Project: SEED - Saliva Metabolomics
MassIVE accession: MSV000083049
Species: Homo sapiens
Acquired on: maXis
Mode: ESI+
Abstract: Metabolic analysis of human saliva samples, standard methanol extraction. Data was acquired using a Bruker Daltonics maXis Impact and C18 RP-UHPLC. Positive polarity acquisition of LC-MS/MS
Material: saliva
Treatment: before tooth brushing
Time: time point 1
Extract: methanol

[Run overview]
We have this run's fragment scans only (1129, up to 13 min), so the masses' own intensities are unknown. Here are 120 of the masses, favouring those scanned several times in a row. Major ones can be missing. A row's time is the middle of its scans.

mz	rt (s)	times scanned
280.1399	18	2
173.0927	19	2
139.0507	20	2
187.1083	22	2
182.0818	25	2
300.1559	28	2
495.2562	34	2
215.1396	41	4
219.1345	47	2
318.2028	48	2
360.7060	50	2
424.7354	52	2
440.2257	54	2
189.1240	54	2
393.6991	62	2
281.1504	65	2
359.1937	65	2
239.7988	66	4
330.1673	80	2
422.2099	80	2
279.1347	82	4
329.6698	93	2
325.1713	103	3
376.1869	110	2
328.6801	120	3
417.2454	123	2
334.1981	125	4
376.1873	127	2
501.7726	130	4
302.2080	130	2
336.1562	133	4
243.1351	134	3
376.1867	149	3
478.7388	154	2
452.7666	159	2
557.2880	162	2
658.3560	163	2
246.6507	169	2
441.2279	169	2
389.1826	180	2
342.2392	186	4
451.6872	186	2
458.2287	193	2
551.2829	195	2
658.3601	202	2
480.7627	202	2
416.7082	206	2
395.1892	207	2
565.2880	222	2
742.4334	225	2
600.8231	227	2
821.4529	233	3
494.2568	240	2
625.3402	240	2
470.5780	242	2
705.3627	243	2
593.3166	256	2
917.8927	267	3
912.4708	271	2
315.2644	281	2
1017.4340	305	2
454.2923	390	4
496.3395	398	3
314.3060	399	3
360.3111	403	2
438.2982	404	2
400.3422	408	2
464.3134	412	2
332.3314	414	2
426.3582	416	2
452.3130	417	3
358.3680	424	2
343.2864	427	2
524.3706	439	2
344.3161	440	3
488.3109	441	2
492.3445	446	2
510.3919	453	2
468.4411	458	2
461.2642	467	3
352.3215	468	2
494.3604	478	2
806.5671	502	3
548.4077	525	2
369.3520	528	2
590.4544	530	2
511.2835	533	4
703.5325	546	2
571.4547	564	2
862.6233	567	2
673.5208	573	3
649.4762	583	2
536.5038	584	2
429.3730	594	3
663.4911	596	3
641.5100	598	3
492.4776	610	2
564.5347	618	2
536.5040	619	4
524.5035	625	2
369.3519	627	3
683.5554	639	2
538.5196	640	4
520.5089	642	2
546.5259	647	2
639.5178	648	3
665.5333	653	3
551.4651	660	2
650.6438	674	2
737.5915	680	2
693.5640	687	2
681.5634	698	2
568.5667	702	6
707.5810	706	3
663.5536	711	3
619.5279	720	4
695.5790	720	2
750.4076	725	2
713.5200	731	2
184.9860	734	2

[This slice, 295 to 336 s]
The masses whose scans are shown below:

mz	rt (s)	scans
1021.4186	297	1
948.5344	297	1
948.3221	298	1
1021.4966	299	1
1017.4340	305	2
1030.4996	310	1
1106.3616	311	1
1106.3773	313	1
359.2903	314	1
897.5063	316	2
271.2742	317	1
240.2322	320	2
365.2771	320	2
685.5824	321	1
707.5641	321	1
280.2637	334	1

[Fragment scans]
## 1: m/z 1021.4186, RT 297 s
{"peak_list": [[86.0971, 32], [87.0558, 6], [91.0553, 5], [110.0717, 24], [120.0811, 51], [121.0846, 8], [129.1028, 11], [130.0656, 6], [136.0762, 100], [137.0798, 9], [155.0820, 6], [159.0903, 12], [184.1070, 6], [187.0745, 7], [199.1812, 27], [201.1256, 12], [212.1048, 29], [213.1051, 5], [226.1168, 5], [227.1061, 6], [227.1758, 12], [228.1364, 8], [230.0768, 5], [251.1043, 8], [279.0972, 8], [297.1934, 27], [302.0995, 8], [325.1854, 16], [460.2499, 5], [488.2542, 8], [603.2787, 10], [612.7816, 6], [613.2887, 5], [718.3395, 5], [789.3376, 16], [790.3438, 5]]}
By mass alone: 136.0762 C8H10NO+, 129.1028 C6H13N2O+, 120.0811 C8H10N+, 87.0558 C3H7N2O+, 86.0971 C5H12N+. Possible markers: 136.0762 (tyrosine immonium), 120.0811 (phenylalanine immonium), 86.0971 (leucine or isoleucine immonium). No formula scored well. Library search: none.

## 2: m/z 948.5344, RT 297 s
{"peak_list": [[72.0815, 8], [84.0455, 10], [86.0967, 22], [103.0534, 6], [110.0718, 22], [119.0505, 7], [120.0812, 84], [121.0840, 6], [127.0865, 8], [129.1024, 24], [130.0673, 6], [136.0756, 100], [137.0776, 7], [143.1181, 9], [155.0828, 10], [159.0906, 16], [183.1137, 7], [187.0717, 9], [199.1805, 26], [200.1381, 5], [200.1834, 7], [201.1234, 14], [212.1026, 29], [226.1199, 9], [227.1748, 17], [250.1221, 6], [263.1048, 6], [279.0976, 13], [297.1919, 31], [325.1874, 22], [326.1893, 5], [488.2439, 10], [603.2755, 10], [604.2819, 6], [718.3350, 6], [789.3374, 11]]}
By mass alone: 120.0812 C8H10N+, 86.0967 C5H12N+, 84.0455 C4H6NO+, 72.0815 C4H10N+. Possible markers: 120.0812 (phenylalanine immonium), 86.0967 (leucine or isoleucine immonium). No formula scored well. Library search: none.

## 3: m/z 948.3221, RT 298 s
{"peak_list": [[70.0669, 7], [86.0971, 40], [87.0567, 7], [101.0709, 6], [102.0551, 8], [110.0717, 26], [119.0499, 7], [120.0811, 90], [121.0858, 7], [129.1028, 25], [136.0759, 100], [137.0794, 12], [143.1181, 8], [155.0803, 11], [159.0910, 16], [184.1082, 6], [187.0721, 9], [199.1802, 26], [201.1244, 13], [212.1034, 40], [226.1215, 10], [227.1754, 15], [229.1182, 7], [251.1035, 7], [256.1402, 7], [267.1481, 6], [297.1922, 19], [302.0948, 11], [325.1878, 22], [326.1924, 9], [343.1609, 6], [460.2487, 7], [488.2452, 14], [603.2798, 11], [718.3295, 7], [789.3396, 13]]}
By mass alone: 129.1028 C6H13N2O+, 120.0811 C8H10N+, 102.0551 C4H8NO2+, 101.0709 C4H9N2O+, 86.0971 C5H12N+. Possible markers: 120.0811 (phenylalanine immonium), 86.0971 (leucine or isoleucine immonium). No formula scored well. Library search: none.

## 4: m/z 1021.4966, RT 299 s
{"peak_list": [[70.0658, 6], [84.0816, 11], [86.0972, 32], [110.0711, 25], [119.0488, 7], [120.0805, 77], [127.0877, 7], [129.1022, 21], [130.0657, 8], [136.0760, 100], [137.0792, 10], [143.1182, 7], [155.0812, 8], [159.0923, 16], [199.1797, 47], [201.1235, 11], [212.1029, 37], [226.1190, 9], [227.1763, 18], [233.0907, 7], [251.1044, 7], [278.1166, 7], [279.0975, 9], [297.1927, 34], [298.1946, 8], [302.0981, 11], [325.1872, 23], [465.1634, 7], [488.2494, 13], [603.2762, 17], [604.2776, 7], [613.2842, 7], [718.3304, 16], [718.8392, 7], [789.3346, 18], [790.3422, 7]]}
By mass alone: 159.0923 C10H11N2+, 120.0805 C8H10N+, 110.0711 C5H8N3+, 86.0972 C5H12N+, 84.0816 C5H10N+. Possible markers: 159.0923 (tryptophan immonium), 120.0805 (phenylalanine immonium), 110.0711 (histidine immonium). No formula scored well. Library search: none.

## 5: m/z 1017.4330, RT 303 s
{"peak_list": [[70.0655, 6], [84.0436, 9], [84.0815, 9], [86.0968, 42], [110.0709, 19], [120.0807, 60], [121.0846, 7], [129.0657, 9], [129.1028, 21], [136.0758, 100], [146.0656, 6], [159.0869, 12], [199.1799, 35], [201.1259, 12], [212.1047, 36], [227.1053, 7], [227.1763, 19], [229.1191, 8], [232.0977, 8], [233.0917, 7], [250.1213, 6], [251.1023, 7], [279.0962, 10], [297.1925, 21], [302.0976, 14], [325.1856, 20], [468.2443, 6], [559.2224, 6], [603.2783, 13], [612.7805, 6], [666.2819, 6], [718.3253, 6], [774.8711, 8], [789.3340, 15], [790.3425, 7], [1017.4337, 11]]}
By mass alone: 129.1028 C6H13N2O+, 120.0807 C8H10N+, 110.0709 C5H8N3+, 86.0968 C5H12N+, 84.0815 C5H10N+. Possible markers: 120.0807 (phenylalanine immonium), 110.0709 (histidine immonium), 86.0968 (leucine or isoleucine immonium). No formula scored well. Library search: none.

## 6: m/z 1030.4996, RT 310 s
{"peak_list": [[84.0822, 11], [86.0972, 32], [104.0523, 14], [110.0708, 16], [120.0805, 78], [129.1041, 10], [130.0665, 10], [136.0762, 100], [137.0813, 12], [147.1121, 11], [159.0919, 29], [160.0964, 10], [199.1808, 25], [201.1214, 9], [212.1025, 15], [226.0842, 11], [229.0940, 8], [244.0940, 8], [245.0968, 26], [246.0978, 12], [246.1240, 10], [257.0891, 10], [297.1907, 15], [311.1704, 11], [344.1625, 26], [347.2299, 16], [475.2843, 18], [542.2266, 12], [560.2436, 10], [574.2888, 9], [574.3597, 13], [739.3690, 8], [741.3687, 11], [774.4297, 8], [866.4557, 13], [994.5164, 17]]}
By mass alone: 159.0919 C10H11N2+, 136.0762 C8H10NO+, 120.0805 C8H10N+, 110.0708 C5H8N3+, 86.0972 C5H12N+. Possible markers: 159.0919 (tryptophan immonium), 136.0762 (tyrosine immonium), 120.0805 (phenylalanine immonium). No formula scored well. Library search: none.

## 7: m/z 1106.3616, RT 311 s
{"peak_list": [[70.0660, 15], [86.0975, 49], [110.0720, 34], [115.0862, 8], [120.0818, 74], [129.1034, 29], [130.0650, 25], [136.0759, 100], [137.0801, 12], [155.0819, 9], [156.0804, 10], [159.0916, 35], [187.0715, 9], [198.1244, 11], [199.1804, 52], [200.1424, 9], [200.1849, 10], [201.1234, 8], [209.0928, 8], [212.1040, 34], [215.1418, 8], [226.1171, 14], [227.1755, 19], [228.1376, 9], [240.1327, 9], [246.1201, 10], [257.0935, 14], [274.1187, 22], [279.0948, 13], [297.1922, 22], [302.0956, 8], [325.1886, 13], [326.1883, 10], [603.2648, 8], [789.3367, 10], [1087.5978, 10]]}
By mass alone: 159.0916 C10H11N2+, 130.0650 C9H8N+, 129.1034 C6H13N2O+, 120.0818 C8H10N+, 86.0975 C5H12N+. Possible markers: 159.0916 (tryptophan immonium), 130.0650 (indole methylene), 120.0818 (phenylalanine immonium). No formula scored well. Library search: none.

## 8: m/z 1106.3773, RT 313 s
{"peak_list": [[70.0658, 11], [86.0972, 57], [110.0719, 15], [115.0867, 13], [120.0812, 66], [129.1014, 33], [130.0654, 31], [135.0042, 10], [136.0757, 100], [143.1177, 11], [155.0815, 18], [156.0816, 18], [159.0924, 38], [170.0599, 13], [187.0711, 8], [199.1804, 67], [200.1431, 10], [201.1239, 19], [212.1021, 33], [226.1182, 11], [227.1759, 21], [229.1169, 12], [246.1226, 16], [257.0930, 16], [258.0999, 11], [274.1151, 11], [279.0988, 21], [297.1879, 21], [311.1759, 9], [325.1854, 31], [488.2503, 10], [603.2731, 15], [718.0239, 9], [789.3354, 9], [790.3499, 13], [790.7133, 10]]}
By mass alone: 159.0924 C10H11N2+, 156.0816 C11H10N+, 130.0654 C9H8N+, 120.0812 C8H10N+, 86.0972 C5H12N+. Possible markers: 159.0924 (tryptophan immonium), 130.0654 (indole methylene), 120.0812 (phenylalanine immonium). No formula scored well. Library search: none.

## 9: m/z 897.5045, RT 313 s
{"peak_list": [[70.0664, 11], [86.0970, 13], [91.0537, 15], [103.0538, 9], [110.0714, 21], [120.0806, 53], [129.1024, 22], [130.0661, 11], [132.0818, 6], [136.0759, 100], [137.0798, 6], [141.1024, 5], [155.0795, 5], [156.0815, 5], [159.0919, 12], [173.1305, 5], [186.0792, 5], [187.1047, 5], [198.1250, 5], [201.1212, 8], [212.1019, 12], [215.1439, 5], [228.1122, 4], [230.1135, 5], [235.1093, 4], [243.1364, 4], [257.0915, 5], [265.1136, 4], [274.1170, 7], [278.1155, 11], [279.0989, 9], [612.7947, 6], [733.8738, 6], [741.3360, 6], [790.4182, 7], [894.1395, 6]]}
By mass alone: 159.0919 C10H11N2+, 120.0806 C8H10N+, 110.0714 C5H8N3+, 91.0537 C7H7+, 86.0970 C5H12N+. Possible markers: 120.0806 (phenylalanine immonium), 110.0714 (histidine immonium). No formula scored well. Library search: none.

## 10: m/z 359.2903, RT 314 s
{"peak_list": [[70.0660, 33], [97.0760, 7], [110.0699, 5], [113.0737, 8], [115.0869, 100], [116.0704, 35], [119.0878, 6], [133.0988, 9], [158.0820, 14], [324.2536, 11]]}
Mass differences fit H2O + NH3 to 324.2536. Assigned ions: 116.0704 C5H10NO2+, 115.0869 C5H11N2O+, 70.0660 C4H8N+. [M+H]+ of C19H38N2O4; a weak lead is 3-hydroxytetradecanoyl ornithine, CCCCCCCCCCCC(O)CC(=O)NC(CCCN)C(=O)O or something close to it. Class: Carboxylic acids and derivatives.

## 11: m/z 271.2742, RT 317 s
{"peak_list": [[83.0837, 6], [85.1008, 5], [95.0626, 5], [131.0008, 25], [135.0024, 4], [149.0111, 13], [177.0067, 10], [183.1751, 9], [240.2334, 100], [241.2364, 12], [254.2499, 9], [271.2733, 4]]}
Mass differences fit CH5N to 240.2334. [M+H]+ of C16H34N2O; a weak lead is N-[3-(methylamino)propyl]dodecanamide, CCCCCCCCCCCC(=O)NCCCNC or something close to it. A better scan would help confirm this.

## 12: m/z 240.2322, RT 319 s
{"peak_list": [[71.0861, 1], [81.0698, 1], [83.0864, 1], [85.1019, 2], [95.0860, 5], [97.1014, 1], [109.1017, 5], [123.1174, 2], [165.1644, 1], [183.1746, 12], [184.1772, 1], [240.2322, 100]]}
Fragments: 183.1746 C12H23O+, 109.1017 C8H13+, 95.0860 C7H11+, 85.1019 C6H13+. Tentative composition C15H30NO+.

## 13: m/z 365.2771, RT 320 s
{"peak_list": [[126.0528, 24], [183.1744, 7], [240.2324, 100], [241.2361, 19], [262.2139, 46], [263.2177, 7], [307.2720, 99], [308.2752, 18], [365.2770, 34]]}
Assigned product ions: 307.2720 C17H36N2NaO+, 262.2139 C15H29NNaO+, 240.2324 C15H30NO+, 183.1744 C12H23O+, 126.0528 C4H9NNaO2+. Lauramidopropyl betaine, CCCCCCCCCCCC(=O)NCCC[N+](C)(C)CC(=O)[O-] or a close isomer (C19H38N2O3, [M+Na]+). Class: Carboxylic acids and derivatives.

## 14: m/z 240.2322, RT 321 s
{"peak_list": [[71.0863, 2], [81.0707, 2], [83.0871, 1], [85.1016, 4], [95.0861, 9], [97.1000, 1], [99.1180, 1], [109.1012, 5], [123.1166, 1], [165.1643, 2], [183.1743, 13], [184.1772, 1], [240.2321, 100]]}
Assigned ions: 183.1743 C12H23O+, 95.0861 C7H11+. Tentative composition C15H30NO+.

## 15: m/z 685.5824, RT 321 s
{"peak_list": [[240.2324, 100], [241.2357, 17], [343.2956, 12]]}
Appears at about the same time as scan 13, and the two masses fit one molecule, C19H38N2O3, as [M+Na]+ there and [2M+H]+ here. So this ion is probably C38H77N4O6+.

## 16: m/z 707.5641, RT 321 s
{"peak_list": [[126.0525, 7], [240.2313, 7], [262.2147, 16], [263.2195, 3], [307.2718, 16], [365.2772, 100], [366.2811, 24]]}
Elutes with scan 13, and the two masses fit one molecule, C19H38N2O3, as [M+Na]+ there and [2M+Na]+ here. The ion is then C38H76N4NaO6+.

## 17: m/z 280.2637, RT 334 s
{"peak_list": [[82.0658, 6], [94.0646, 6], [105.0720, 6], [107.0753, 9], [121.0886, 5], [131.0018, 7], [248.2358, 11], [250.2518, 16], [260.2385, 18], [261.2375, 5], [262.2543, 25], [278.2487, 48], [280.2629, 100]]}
Mass differences fit H2O to 262.2543. Fragment formulas: 262.2543 C18H32N+, 94.0646 C6H8N+, 82.0658 C5H8N+. The ion is C18H34NO+.

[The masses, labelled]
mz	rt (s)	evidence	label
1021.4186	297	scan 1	no label
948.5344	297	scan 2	no label
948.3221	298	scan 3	no label
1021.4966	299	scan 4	no label
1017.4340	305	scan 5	no label
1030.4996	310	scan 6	no label
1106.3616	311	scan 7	no label
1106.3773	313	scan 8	no label
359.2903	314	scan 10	tentatively 3-hydroxytetradecanoyl ornithine or an isomer, C19H38N2O4 [M+H]+
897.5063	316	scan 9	no label
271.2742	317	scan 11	tentatively N-[3-(methylamino)propyl]dodecanamide or an isomer, C16H34N2O [M+H]+, usually a lab contaminant
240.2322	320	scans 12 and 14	tentatively C15H30NO+
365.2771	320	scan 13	Lauramidopropyl betaine or an isomer, C19H38N2O3 [M+Na]+, usually a lab contaminant
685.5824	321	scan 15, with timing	probably [2M+H]+ of the molecule that gives 365.2771 (Lauramidopropyl betaine or an isomer), usually a lab contaminant
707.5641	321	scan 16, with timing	probably [2M+Na]+ of the molecule that gives 365.2771 (Lauramidopropyl betaine or an isomer), usually a lab contaminant
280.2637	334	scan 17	probably C18H34NO+

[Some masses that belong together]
- At 320 s, 3 masses probably come from one molecule, Lauramidopropyl betaine or an isomer (C19H38N2O3), usually a lab contaminant: 365.2771 [M+Na]+, 685.5824 [2M+H]+ and 707.5641 [2M+Na]+.